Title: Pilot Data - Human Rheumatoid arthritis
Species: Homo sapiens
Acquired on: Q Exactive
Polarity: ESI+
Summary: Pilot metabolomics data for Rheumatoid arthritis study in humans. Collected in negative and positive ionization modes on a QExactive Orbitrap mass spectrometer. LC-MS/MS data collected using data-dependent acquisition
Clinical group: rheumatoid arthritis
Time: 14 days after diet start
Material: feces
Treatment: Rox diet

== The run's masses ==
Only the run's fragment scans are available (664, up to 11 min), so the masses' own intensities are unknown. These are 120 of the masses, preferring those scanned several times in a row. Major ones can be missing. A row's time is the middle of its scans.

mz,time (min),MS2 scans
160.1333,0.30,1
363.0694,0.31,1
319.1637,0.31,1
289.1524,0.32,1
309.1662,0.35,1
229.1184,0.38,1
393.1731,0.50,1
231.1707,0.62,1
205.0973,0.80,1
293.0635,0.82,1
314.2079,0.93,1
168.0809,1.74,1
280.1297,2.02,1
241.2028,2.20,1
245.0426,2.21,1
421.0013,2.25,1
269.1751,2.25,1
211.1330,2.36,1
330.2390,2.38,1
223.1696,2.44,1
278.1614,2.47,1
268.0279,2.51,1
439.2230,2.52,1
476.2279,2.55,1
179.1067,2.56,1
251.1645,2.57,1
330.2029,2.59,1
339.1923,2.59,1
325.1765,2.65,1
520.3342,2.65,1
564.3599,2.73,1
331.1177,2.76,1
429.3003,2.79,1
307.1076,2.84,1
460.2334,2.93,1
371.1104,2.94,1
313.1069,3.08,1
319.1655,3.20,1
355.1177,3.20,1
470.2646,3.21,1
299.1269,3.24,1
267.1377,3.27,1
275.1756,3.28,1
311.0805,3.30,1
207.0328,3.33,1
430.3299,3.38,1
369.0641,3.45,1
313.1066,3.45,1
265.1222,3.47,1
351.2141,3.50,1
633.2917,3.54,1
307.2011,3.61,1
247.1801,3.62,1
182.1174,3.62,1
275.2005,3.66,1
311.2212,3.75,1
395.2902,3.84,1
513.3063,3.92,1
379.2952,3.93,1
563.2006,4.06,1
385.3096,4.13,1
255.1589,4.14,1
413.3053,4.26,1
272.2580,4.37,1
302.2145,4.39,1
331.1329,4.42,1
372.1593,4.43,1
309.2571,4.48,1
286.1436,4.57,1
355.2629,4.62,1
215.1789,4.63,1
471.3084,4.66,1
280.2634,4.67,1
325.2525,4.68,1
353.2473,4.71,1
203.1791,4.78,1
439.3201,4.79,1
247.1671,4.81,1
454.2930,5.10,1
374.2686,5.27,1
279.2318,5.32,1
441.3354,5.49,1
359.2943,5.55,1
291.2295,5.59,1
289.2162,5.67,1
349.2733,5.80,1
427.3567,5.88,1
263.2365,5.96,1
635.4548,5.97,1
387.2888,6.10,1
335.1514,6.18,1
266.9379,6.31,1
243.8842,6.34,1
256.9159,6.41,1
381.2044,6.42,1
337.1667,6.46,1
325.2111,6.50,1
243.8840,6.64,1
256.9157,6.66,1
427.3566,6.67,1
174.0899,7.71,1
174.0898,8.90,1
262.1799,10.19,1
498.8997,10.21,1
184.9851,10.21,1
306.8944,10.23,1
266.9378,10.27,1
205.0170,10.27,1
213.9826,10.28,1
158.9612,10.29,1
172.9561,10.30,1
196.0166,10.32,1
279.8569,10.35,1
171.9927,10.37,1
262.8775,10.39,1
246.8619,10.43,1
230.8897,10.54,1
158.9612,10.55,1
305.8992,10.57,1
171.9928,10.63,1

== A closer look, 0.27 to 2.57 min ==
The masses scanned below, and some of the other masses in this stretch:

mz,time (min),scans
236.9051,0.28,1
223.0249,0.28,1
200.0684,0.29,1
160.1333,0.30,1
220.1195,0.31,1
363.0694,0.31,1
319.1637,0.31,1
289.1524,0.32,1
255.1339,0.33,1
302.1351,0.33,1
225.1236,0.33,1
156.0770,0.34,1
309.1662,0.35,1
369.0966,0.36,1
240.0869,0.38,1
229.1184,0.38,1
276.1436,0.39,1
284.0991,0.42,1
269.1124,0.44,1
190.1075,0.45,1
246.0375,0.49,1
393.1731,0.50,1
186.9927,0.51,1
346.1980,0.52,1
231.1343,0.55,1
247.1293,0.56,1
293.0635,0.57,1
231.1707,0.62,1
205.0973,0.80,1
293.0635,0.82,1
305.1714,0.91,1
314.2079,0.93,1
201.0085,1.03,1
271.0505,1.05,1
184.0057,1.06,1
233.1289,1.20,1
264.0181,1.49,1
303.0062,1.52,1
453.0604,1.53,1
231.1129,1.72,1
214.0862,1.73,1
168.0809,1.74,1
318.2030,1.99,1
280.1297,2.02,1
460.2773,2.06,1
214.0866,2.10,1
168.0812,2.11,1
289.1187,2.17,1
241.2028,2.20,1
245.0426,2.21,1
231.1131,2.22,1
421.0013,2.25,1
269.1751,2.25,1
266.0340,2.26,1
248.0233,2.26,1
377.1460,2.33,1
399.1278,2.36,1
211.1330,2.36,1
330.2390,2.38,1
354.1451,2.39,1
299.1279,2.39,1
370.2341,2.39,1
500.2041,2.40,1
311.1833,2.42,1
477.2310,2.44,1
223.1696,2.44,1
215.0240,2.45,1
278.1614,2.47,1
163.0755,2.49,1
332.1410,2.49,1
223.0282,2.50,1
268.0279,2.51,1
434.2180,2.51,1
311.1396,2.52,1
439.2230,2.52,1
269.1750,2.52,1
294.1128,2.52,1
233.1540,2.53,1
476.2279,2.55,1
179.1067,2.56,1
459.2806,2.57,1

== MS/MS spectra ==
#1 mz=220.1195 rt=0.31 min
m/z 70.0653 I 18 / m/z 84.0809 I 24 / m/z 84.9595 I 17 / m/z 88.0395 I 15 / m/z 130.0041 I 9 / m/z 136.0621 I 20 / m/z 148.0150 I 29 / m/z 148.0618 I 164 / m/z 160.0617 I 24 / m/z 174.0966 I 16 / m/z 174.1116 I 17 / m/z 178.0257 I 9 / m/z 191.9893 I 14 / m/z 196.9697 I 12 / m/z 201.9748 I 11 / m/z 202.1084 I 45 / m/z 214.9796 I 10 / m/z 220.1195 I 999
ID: [M+H]+ of C10H13N5O; best candidate, uncertain: Zeatin, CC(=CCNc1nc[nH]c2ncnc1-2)CO. Confidence 0.58. Likely class: Imidazopyrimidines.
Peaks: m/z 70.0653 C4H8N+; m/z 84.0809 C5H10N+; m/z 136.0621 C5H6N5+ (C5H8O lost); m/z 148.0618 C6H6N5+ (C4H8O lost); m/z 160.0617 C7H6N5+ (C3H8O lost); m/z 202.1084 C10H12N5+ (H2O lost); m/z 220.1195 precursor
Candidates for C10H13N5O [M+H]+, with the chance of each: Zeatin, CC(=CCNc1nc[nH]c2ncnc1-2)CO 58%; none of these 42%

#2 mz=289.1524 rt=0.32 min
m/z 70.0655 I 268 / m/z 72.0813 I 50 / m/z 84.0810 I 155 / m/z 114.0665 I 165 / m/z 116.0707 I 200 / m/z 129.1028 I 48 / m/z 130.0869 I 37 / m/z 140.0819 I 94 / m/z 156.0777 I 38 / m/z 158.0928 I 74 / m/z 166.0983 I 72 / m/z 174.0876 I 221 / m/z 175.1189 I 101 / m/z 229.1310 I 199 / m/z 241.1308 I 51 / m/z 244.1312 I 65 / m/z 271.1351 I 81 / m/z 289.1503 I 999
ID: Mass differences fit CH3NO to 244.1312, C2H4O2 to 229.1310. Small ions: 130.0869 C6H12NO2+, 129.1028 C6H13N2O+, 116.0707 C5H10NO2+, 84.0810 C5H10N+, 72.0813 C4H10N+, 70.0655 C4H8N+. No confident formula. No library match.

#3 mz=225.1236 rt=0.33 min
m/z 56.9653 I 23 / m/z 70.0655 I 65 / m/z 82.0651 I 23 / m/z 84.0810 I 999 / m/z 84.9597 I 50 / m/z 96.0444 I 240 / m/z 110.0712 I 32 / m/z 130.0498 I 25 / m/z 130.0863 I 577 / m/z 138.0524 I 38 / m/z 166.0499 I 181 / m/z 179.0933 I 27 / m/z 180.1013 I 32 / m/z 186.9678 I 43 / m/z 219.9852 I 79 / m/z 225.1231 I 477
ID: Composition C11H17N2O3+; not identified further. Confidence 1.00. Likely class: Carboxylic acids and derivatives.
Peaks: m/z 70.0655 C4H8N+; m/z 84.0810 C5H10N+; m/z 96.0444 C5H6NO+; m/z 130.0863 C6H12NO2+ (C5H5NO lost); m/z 166.0499 C8H8NO3+ (C3H9N lost); m/z 225.1231 precursor

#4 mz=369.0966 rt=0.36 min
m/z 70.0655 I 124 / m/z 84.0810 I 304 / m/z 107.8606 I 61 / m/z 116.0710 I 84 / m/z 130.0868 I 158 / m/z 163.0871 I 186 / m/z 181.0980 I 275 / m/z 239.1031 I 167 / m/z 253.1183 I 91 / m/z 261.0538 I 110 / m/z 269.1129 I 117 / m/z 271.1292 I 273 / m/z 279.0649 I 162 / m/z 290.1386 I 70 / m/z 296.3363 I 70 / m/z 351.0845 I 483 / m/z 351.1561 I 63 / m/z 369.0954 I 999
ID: Small ions: 130.0868 C6H12NO2+, 116.0710 C5H10NO2+, 84.0810 C5H10N+, 70.0655 C4H8N+. Tentative formulas, best first: C12H21N2O9S+ 0.24; C15H18ClN4O5+ 0.09. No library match.

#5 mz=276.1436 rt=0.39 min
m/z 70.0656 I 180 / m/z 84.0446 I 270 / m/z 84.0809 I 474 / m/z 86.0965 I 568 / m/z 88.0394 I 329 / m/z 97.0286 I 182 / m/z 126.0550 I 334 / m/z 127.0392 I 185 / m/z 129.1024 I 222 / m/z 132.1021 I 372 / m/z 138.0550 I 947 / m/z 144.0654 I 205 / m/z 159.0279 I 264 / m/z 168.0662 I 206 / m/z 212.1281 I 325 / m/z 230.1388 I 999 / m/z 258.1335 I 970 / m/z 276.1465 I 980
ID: Mass differences fit H2O to 258.1335, CH2O2 to 230.1388, CH2O2 + H2O to 212.1281. Small ions: 144.0654 C6H10NO3+, 132.1021 C6H14NO2+, 129.1024 C6H13N2O+, 127.0392 C6H7O3+, 97.0286 C5H5O2+, 88.0394 C3H6NO2+, 86.0965 C5H12N+, 84.0809 C5H10N+, 84.0446 C4H6NO+, 70.0656 C4H8N+. No confident formula. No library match.

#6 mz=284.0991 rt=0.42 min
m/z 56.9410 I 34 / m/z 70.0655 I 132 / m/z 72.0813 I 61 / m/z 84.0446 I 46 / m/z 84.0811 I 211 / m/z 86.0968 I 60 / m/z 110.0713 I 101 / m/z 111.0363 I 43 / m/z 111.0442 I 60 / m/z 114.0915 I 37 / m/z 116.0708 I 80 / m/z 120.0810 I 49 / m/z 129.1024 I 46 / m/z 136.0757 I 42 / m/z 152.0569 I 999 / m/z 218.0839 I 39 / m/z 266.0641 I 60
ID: [M+H]+ of C10H13N5O5; best candidate, uncertain: Guanosine, Nc1nc2c(ncn2C2OC(CO)C(O)C2O)c(=O)[nH]1. Confidence 0.64. Likely class: Purine nucleosides.
Peaks: m/z 70.0655 C4H8N+; m/z 72.0813 C4H10N+; m/z 84.0446 C4H6NO+; m/z 84.0811 C5H10N+; m/z 110.0713 C5H8N3+; m/z 111.0442 C6H7O2+; m/z 116.0708 C5H10NO2+; m/z 120.0810 C8H10N+; m/z 136.0757 C8H10NO+; m/z 152.0569 C5H6N5O+
Candidates for C10H13N5O5 [M+H]+, with the chance of each: Guanosine, Nc1nc2c(ncn2C2OC(CO)C(O)C2O)c(=O)[nH]1 64%; none of these 36%

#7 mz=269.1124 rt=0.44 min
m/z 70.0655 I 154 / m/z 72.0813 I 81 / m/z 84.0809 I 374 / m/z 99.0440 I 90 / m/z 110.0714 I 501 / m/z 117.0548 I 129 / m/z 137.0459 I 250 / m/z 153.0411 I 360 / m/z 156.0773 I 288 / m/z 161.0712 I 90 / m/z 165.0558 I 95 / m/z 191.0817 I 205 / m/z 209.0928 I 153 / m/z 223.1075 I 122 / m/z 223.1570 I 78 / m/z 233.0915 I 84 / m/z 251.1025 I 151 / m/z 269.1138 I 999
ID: Mass differences fit H2O to 251.1025, 2 H2O to 233.0915, CH2O2 to 223.1075. Small ions: 117.0548 C5H9O3+, 84.0809 C5H10N+, 72.0813 C4H10N+, 70.0655 C4H8N+. No confident formula. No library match.

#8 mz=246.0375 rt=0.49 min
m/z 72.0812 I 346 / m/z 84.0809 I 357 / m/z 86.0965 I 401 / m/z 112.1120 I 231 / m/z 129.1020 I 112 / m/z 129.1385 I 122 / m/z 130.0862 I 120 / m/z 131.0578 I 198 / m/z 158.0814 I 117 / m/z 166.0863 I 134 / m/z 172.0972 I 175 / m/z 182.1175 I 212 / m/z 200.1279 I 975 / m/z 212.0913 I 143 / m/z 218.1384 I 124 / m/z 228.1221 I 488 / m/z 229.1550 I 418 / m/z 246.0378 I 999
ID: No confident formula. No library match.

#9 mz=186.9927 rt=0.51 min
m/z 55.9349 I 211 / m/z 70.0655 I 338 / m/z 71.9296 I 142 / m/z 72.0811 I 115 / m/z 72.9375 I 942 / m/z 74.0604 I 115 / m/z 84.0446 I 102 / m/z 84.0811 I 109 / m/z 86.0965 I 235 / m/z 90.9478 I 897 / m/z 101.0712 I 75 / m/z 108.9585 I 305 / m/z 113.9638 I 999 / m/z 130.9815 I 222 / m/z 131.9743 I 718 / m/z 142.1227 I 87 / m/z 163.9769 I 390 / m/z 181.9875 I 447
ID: Reads as inorganic or metal-containing ion. Confidence 0.80.

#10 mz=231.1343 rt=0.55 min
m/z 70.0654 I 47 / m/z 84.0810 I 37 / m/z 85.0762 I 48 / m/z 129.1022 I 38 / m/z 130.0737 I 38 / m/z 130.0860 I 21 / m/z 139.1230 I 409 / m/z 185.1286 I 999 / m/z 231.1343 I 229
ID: [M+H]+ of C10H18N2O4; best candidate, uncertain: CC(C)C(NN1CCCC1C(=O)O)C(=O)O. Confidence 0.69. Likely class: Carboxylic acids and derivatives.
Peaks: m/z 70.0654 C4H8N+; m/z 85.0762 C4H9N2+; m/z 139.1230 C8H15N2+ (C2H4O4 lost); m/z 185.1286 C9H17N2O2+ (CH2O2 lost); m/z 231.1343 precursor
Candidates for C10H18N2O4 [M+H]+, with the chance of each: CC(C)C(NN1CCCC1C(=O)O)C(=O)O 69%; 2-(1-carboxybutyldiazenyl)pentanoic acid, CCCC(N=NC(CCC)C(=O)O)C(=O)O 6%; none of these 25%

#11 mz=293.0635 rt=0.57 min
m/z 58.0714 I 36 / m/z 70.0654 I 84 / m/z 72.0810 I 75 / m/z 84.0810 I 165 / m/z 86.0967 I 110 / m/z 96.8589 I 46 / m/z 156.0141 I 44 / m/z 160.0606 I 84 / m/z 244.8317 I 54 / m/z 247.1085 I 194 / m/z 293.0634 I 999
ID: Small ions: 86.0967 C5H12N+, 84.0810 C5H10N+, 72.0810 C4H10N+, 70.0654 C4H8N+. No confident formula. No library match.

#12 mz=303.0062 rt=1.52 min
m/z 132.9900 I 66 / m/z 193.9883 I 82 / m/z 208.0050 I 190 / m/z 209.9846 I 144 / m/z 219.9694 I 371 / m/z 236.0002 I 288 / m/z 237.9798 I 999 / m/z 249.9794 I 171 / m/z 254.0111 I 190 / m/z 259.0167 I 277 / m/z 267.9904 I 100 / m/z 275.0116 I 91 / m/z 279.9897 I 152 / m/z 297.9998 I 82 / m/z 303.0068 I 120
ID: Reads as iron adduct ion (FeC12H11N2O4+). Confidence 0.75.

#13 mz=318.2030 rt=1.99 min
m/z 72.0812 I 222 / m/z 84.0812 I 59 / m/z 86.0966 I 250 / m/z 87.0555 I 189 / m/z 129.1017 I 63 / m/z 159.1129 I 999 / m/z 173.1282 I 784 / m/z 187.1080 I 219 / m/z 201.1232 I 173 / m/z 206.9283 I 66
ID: Ion C14H28N3O5+, likely [M+H]+ of C14H27N3O5; structure open. Confidence 0.99. Likely class: Carboxylic acids and derivatives.
Peaks: m/z 72.0812 C4H10N+; m/z 84.0812 C5H10N+; m/z 86.0966 C5H12N+; m/z 87.0555 C3H7N2O+; m/z 129.1017 C6H13N2O+; m/z 159.1129 C7H15N2O2+; m/z 173.1282 C8H17N2O2+; m/z 187.1080 C8H15N2O3+; m/z 201.1232 C9H17N2O3+
Candidates for C14H27N3O5 [M+H]+, with the chance of each: Ser-Val-Ile, CCC(C)C(NC(=O)C(NC(=O)C(N)CO)C(C)C)C(=O)O 20%; Ser-Val-Leu, CC(C)CC(NC(=O)C(NC(=O)C(N)CO)C(C)C)C(=O)O 15%; Ser-Leu-Val, CC(C)CC(NC(=O)C(N)CO)C(=O)NC(C(=O)O)C(C)C 7%; none of these 58%

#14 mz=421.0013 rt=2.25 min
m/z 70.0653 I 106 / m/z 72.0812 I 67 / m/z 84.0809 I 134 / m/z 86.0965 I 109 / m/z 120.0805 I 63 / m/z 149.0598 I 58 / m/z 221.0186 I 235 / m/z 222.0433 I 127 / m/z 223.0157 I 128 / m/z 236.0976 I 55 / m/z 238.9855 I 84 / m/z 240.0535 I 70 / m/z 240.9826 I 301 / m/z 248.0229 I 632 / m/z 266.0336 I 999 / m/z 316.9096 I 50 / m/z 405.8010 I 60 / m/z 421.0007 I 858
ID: Small ions: 120.0805 C8H10N+, 86.0965 C5H12N+, 84.0809 C5H10N+, 72.0812 C4H10N+, 70.0653 C4H8N+. No confident formula. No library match.

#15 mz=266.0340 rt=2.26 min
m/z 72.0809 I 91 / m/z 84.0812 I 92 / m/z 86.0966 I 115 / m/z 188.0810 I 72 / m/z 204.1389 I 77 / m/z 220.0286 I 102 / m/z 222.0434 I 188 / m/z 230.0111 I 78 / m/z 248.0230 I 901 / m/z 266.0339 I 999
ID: Mass differences fit H2O to 248.0230, CO2 to 222.0434, CH2O2 to 220.0286. Tentative formulas, best first: C8H12NO7S+ 0.51. Top candidate: [M+H]+ of C8H11NO7S. If C8H12NO7S+: assigned product ions: 248.0230 C8H10NO6S+, 230.0111 C8H8NO5S+, 222.0434 C7H12NO5S+, 220.0286 C7H10NO5S+, 86.0966 C5H12N+, 84.0812 C5H10N+, 72.0809 C4H10N+. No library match.

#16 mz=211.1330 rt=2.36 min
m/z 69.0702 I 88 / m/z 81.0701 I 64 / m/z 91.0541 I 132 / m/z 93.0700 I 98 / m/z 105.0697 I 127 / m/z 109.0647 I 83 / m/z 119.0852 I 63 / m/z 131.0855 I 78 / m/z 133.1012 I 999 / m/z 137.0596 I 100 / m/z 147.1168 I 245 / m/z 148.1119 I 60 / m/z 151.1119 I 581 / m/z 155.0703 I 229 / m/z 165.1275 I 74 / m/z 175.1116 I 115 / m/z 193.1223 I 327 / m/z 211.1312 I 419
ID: Putatively Jasmonic acid (C12H18O3, [M+H]+): CCC=CCC1C(=O)CCC1CC(=O)O. Class: Lipids and lipid-like molecules > Fatty Acyls.
Peaks: m/z 69.0702 C5H9+ (piece *CC=CCC); m/z 81.0701 C6H9+; m/z 91.0541 C7H7+; m/z 93.0700 C7H9+; m/z 105.0697 C8H9+; m/z 109.0647 C7H9O+; m/z 119.0852 C9H11+ (C3H8O3 lost); m/z 131.0855 C10H11+; m/z 133.1012 C10H13+ (C2H6O3 lost); m/z 137.0596 C8H9O2+ (C4H10O lost); m/z 147.1168 C11H15+ (CH2O2 + H2O lost); m/z 151.1119 C10H15O+ (piece *C1CCC(=O)C1CC=CCC); m/z 155.0703 C8H11O3+ (piece *CC1C(=O)CCC1CC(=O)O); m/z 165.1275 C11H17O+ (CH2O2 lost); m/z 175.1116 C12H15O+ (2 H2O lost); m/z 193.1223 C12H17O2+ (H2O lost); m/z 211.1312 precursor

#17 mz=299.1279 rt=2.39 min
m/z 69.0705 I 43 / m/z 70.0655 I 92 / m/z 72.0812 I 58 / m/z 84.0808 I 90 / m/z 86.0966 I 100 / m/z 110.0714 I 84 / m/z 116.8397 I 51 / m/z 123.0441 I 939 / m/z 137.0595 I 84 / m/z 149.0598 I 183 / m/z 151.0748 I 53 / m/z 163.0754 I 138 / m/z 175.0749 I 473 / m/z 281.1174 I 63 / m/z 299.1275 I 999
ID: Small ions: 86.0966 C5H12N+, 84.0808 C5H10N+, 72.0812 C4H10N+, 70.0655 C4H8N+. No confident formula. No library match.

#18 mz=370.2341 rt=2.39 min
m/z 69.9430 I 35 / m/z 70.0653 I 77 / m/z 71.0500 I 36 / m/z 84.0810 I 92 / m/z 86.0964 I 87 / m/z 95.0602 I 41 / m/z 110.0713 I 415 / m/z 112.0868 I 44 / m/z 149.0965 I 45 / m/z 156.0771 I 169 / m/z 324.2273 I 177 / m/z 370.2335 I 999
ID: Tentative composition C18H32N3O5+. Confidence 0.84. Likely class: Carboxylic acids and derivatives.
Peaks: m/z 70.0653 C4H8N+; m/z 71.0500 C4H7O+; m/z 84.0810 C5H10N+; m/z 86.0964 C5H12N+; m/z 95.0602 C5H7N2+; m/z 110.0713 C5H8N3+; m/z 112.0868 C5H10N3+; m/z 149.0965 C10H13O+; m/z 156.0771 C6H10N3O2+; m/z 324.2273 C17H30N3O3+ (CH2O2 lost); m/z 370.2335 precursor

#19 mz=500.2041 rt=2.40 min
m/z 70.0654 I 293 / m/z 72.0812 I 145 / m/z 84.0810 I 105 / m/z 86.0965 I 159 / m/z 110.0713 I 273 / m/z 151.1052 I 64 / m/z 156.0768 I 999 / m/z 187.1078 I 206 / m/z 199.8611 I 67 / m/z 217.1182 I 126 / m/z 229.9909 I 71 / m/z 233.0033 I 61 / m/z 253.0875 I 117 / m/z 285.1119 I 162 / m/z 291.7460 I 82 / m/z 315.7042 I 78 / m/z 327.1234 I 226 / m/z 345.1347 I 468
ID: Small ions: 86.0965 C5H12N+, 84.0810 C5H10N+, 72.0812 C4H10N+, 70.0654 C4H8N+. No confident formula. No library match.

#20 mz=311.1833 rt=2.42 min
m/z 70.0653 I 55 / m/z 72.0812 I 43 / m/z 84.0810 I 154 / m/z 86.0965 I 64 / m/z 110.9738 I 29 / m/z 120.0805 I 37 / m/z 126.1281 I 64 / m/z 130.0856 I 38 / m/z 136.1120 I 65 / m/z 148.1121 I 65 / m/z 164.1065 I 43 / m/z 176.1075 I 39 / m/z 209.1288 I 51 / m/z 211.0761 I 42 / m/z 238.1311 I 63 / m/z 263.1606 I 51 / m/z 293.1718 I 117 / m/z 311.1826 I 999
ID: Mass differences fit H2O to 293.1718. Small ions: 148.1121 C10H14N+, 136.1120 C9H14N+, 126.1281 C8H16N+, 120.0805 C8H10N+, 86.0965 C5H12N+, 84.0810 C5H10N+, 72.0812 C4H10N+, 70.0653 C4H8N+. No confident formula. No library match.

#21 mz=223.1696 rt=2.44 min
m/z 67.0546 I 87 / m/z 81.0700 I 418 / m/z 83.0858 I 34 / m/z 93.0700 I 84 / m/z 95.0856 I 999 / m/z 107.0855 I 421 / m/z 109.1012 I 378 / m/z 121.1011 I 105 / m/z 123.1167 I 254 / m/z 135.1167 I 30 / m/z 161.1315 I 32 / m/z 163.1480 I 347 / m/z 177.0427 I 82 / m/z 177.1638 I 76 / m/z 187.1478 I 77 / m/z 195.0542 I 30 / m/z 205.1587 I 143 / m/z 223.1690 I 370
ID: Composition C14H23O2+; not identified further. Confidence 1.00.
Peaks: m/z 67.0546 C5H7+; m/z 81.0700 C6H9+; m/z 93.0700 C7H9+; m/z 95.0856 C7H11+; m/z 107.0855 C8H11+; m/z 109.1012 C8H13+; m/z 121.1011 C9H13+; m/z 123.1167 C9H15+; m/z 163.1480 C12H19+ (C2H4O2 lost); m/z 177.1638 C13H21+ (CH2O2 lost); m/z 187.1478 C14H19+ (2 H2O lost); m/z 205.1587 C14H21O+ (H2O lost); m/z 223.1690 precursor

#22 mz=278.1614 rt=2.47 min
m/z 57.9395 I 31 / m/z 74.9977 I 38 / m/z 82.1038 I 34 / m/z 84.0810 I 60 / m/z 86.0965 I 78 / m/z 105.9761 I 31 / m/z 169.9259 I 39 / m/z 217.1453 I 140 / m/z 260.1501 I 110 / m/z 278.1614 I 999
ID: Mass differences fit H2O to 260.1501. Small ions: 86.0965 C5H12N+, 84.0810 C5H10N+. No confident formula. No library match.

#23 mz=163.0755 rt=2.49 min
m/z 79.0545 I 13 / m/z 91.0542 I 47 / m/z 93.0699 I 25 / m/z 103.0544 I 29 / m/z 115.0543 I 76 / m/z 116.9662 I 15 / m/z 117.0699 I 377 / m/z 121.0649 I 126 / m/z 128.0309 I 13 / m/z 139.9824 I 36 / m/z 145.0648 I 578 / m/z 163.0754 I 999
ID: Ion C10H11O2+, likely [M+H]+ of C10H10O2; structure open. Confidence 0.95.
Peaks: m/z 91.0542 C7H7+ (C3H4O2 lost); m/z 93.0699 C7H9+ (C3H2O2 lost); m/z 103.0544 C8H7+ (C2H4O2 lost); m/z 115.0543 C9H7+ (CH4O2 lost); m/z 117.0699 C9H9+ (CH2O2 lost); m/z 121.0649 C8H9O+ (C2H2O lost); m/z 145.0648 C10H9O+ (H2O lost); m/z 163.0754 precursor

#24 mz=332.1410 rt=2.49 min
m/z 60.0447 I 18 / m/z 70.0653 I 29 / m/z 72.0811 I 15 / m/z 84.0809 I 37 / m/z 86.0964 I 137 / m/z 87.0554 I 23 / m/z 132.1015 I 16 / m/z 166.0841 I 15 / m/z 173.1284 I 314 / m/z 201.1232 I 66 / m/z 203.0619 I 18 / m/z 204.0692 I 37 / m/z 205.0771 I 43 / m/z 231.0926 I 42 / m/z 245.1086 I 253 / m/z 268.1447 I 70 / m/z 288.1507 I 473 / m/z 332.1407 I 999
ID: Ion C17H19FN3O3+, likely [M+H]+ of C17H18FN3O3; structure open. Confidence 0.99. Likely class: Quinolines and derivatives.
Peaks: m/z 70.0653 C4H8N+; m/z 84.0809 C5H10N+; m/z 86.0964 C5H12N+; m/z 87.0554 C3H7N2O+; m/z 288.1507 C16H19FN3O+ (CO2 lost); m/z 332.1407 precursor

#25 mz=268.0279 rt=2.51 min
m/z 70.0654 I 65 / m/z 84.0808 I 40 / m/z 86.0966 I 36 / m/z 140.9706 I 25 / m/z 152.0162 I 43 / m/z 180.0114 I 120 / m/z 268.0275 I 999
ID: Tentative formulas, best first: C8H11FNO6S+ 0.77; C13H12Cl2NO+ 0.13. Top candidate: [M+H]+ of C8H10FNO6S. If C8H11FNO6S+: assigned product ions: 180.0114 C8H6NO2S+, 152.0162 C7H6NOS+, 84.0808 C5H10N+, 70.0654 C4H8N+. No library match.

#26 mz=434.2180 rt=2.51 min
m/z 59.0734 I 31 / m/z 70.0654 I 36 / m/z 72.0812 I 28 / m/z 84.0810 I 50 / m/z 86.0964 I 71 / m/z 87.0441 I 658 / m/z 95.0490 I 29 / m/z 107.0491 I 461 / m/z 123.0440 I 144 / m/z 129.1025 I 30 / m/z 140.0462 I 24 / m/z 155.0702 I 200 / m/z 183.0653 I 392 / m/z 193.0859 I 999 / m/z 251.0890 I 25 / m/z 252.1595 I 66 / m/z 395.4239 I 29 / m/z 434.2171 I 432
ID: Tentative formulas, best first: C23H32NO7+ 0.71. If C23H32NO7+: assigned product ions: 252.1595 C14H22NO3+, 193.0859 C11H13O3+, 183.0653 C9H11O4+, 155.0702 C8H11O3+, 123.0440 C7H7O2+, 107.0491 C7H7O+, 87.0441 C4H7O2+, 86.0964 C5H12N+, 84.0810 C5H10N+. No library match.

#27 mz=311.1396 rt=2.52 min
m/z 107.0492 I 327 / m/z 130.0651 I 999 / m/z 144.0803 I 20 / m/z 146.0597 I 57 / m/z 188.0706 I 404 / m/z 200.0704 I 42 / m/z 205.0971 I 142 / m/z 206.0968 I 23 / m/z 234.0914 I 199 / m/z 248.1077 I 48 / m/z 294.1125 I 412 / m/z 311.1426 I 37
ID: Tentatively O=C(O)C(Cc1c[nH]c2ccccc12)NCc1ccc(O)cc1 or a related isomer (C18H18N2O3, [M+H]+). Confidence 0.52.
Peaks: m/z 107.0492 C7H7O+; m/z 130.0651 C9H8N+; m/z 146.0597 C9H8NO+; m/z 188.0706 C11H10NO2+; m/z 200.0704 C12H10NO2+; m/z 205.0971 C11H13N2O2+; m/z 234.0914 C16H12NO+ (C2H7NO2 lost); m/z 248.1077 C17H14NO+ (CH5NO2 lost); m/z 294.1125 C18H16NO3+ (NH3 lost); m/z 311.1426 precursor
Candidates for C18H18N2O3 [M+H]+, with the chance of each: O=C(O)C(Cc1c[nH]c2ccccc12)NCc1ccc(O)cc1 31%; none of these 69%

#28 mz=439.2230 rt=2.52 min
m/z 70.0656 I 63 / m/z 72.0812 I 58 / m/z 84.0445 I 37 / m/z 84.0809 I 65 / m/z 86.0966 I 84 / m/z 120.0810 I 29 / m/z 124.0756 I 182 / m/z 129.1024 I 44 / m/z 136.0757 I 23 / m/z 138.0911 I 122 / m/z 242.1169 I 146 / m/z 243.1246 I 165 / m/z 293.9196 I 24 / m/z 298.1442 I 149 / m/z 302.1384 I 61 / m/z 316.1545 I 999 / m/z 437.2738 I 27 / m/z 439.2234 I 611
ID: Tentative composition C25H31N2O5+. Confidence 0.80.
Peaks: m/z 70.0656 C4H8N+; m/z 72.0812 C4H10N+; m/z 84.0809 C5H10N+; m/z 86.0966 C5H12N+; m/z 124.0756 C7H10NO+; m/z 129.1024 C6H13N2O+; m/z 138.0911 C8H12NO+; m/z 242.1169 C15H16NO2+; m/z 243.1246 C15H17NO2+•; m/z 298.1442 C18H20NO3+; m/z 302.1384 C17H20NO4+; m/z 316.1545 C18H22NO4+; m/z 439.2234 precursor

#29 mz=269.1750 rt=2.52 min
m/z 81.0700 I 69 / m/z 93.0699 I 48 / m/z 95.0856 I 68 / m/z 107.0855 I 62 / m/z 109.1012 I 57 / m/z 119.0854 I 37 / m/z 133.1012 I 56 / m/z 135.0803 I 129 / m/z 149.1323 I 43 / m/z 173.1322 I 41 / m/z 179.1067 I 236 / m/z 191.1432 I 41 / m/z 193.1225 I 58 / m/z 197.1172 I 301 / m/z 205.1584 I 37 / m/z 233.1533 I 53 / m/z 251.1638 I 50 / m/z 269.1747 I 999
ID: Ion C15H25O4+, likely [M+H]+ of C15H24O4; structure open. Confidence 0.85.
Peaks: m/z 81.0700 C6H9+; m/z 93.0699 C7H9+; m/z 95.0856 C7H11+; m/z 107.0855 C8H11+; m/z 109.1012 C8H13+; m/z 119.0854 C9H11+; m/z 133.1012 C10H13+; m/z 135.0803 C9H11O+; m/z 149.1323 C11H17+; m/z 173.1322 C13H17+; m/z 179.1067 C11H15O2+ (C4H10O2 lost); m/z 191.1432 C13H19O+ (C2H6O3 lost); m/z 193.1225 C12H17O2+ (C3H8O2 lost); m/z 197.1172 C11H17O3+ (C4H8O lost); m/z 205.1584 C14H21O+ (CH2O2 + H2O lost); m/z 233.1533 C15H21O2+ (2 H2O lost); m/z 251.1638 C15H23O3+ (H2O lost); m/z 269.1747 precursor

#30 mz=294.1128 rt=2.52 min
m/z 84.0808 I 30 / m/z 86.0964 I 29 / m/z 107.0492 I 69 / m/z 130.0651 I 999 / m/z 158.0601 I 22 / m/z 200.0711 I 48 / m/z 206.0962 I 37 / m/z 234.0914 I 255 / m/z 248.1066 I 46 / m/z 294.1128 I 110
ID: Appears at about the same time as scan 27, and the two masses fit one molecule, C18H18N2O3, as [M+H]+ there and [M+H-NH3]+ here. That would make the ion C18H16NO3+.
Peaks: m/z 107.0492 C7H7O+; m/z 130.0651 C9H8N+; m/z 200.0711 C12H10NO2+ (C6H6O lost); m/z 234.0914 C16H12NO+ (C2H4O2 lost); m/z 248.1066 C17H14NO+ (CH2O2 lost); m/z 294.1128 precursor

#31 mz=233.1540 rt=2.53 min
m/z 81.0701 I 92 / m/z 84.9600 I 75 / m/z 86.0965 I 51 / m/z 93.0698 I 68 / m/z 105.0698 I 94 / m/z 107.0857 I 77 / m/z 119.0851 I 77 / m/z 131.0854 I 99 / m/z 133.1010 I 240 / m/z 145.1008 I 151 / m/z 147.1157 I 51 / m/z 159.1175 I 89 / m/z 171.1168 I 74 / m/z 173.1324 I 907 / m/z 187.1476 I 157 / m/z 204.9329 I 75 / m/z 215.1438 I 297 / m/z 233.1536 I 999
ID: Appears at about the same time as scan 29, and together they fit one molecule, C15H24O4, as [M+H]+ there and [M+H-2H2O]+ here. The ion is then C15H21O2+.
Peaks: m/z 81.0701 C6H9+; m/z 93.0698 C7H9+; m/z 105.0698 C8H9+; m/z 107.0857 C8H11+; m/z 119.0851 C9H11+; m/z 131.0854 C10H11+; m/z 133.1010 C10H13+; m/z 145.1008 C11H13+ (C4H8O2 lost); m/z 159.1175 C12H15+ (C3H6O2 lost); m/z 171.1168 C13H15+ (C2H6O2 lost); m/z 173.1324 C13H17+ (C2H4O2 lost); m/z 187.1476 C14H19+ (CH2O2 lost); m/z 215.1438 C15H19O+ (H2O lost); m/z 233.1536 precursor

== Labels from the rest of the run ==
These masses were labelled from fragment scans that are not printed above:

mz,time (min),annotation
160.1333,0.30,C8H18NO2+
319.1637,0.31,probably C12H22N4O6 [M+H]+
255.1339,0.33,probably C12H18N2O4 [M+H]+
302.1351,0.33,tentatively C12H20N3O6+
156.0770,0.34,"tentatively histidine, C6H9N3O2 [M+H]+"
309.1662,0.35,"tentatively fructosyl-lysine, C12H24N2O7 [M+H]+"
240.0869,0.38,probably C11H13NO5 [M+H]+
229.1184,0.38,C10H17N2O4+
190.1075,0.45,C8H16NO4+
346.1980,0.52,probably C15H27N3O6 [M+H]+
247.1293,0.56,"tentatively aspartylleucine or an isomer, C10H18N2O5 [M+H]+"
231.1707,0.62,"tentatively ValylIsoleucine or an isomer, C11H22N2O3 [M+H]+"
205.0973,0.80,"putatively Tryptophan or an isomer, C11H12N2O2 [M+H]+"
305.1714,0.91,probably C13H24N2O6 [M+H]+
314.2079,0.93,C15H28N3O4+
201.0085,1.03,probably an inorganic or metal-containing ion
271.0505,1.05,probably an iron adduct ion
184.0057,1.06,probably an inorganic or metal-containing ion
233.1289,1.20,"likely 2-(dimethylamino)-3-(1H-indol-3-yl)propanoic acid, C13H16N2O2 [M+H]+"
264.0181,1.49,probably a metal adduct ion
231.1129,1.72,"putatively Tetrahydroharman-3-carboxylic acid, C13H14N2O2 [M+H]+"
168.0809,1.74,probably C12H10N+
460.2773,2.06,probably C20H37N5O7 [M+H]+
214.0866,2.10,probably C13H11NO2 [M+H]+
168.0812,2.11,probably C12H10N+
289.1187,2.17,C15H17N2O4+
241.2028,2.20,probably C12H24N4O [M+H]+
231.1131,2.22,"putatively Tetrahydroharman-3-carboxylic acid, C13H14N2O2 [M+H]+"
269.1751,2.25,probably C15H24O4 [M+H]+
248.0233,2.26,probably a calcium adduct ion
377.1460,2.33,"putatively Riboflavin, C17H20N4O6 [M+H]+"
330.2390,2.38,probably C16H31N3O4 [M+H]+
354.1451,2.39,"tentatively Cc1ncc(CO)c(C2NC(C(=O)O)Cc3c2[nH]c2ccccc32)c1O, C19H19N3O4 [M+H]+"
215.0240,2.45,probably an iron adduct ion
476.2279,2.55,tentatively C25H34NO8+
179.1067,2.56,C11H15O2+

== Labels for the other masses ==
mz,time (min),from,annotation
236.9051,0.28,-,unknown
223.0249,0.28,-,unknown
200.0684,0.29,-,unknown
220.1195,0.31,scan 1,"tentatively Zeatin, C10H13N5O [M+H]+"
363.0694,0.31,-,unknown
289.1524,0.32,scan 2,unknown
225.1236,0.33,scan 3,C11H17N2O3+
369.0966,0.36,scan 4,unknown
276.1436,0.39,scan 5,unknown
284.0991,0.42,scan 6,"tentatively Guanosine, C10H13N5O5 [M+H]+"
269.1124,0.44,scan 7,unknown
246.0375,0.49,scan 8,unknown
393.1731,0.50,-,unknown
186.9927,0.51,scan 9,probably an inorganic or metal-containing ion
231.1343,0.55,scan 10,"tentatively CC(C)C(NN1CCCC1C(=O)O)C(=O)O, C10H18N2O4 [M+H]+"
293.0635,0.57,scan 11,unknown
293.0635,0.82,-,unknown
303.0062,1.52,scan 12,probably an iron adduct ion
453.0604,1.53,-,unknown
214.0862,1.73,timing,probably [M+H-NH3]+ of the molecule that gives 231.1129 (putatively Tetrahydroharman-3-carboxylic acid)
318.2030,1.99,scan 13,probably C14H27N3O5 [M+H]+
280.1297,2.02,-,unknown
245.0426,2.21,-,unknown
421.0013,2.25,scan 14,unknown
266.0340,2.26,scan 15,unknown
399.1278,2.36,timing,probably [M+Na]+ of the molecule that gives 377.1460 (putatively Riboflavin)
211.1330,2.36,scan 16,"putatively Jasmonic acid, C12H18O3 [M+H]+"
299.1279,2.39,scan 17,unknown
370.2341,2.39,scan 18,tentatively C18H32N3O5+
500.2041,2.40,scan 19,unknown
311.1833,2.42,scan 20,unknown
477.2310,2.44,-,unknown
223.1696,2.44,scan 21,C14H23O2+
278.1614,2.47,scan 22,unknown
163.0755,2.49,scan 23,probably C10H10O2 [M+H]+
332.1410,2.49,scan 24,probably C17H18FN3O3 [M+H]+
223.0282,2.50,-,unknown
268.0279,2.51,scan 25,unknown
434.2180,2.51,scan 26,unknown
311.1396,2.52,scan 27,"tentatively O=C(O)C(Cc1c[nH]c2ccccc12)NCc1ccc(O)cc1 or an isomer, C18H18N2O3 [M+H]+"
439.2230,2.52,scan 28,tentatively C25H31N2O5+
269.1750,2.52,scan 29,probably C15H24O4 [M+H]+
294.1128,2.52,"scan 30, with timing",probably [M+H-NH3]+ of the molecule that gives 311.1396 (tentatively O=C(O)C(Cc1c[nH]c2ccccc12)NCc1ccc(O)cc1 or an isomer)
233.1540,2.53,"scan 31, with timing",probably [M+H-2H2O]+ of the molecule that gives 269.1750 (C15H24O4)
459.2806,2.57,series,"probably an ethoxylated polymer, one of a series with steps of C2H4O"

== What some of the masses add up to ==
- At 1.72 min, 2 masses probably come from one molecule, putatively Tetrahydroharman-3-carboxylic acid (C13H14N2O2): 231.1129 [M+H]+ and 214.0862 [M+H-NH3]+.
- At 2.33 min, 2 masses probably come from one molecule, putatively Riboflavin (C17H20N4O6): 377.1460 [M+H]+ and 399.1278 [M+Na]+.
- At 2.52 min, 2 masses probably come from one molecule, tentatively O=C(O)C(Cc1c[nH]c2ccccc12)NCc1ccc(O)cc1 or an isomer (C18H18N2O3): 311.1396 [M+H]+ and 294.1128 [M+H-NH3]+.
- At 2.52 min, 2 masses probably come from one molecule, C15H24O4: 269.1750 [M+H]+ and 233.1540 [M+H-2H2O]+.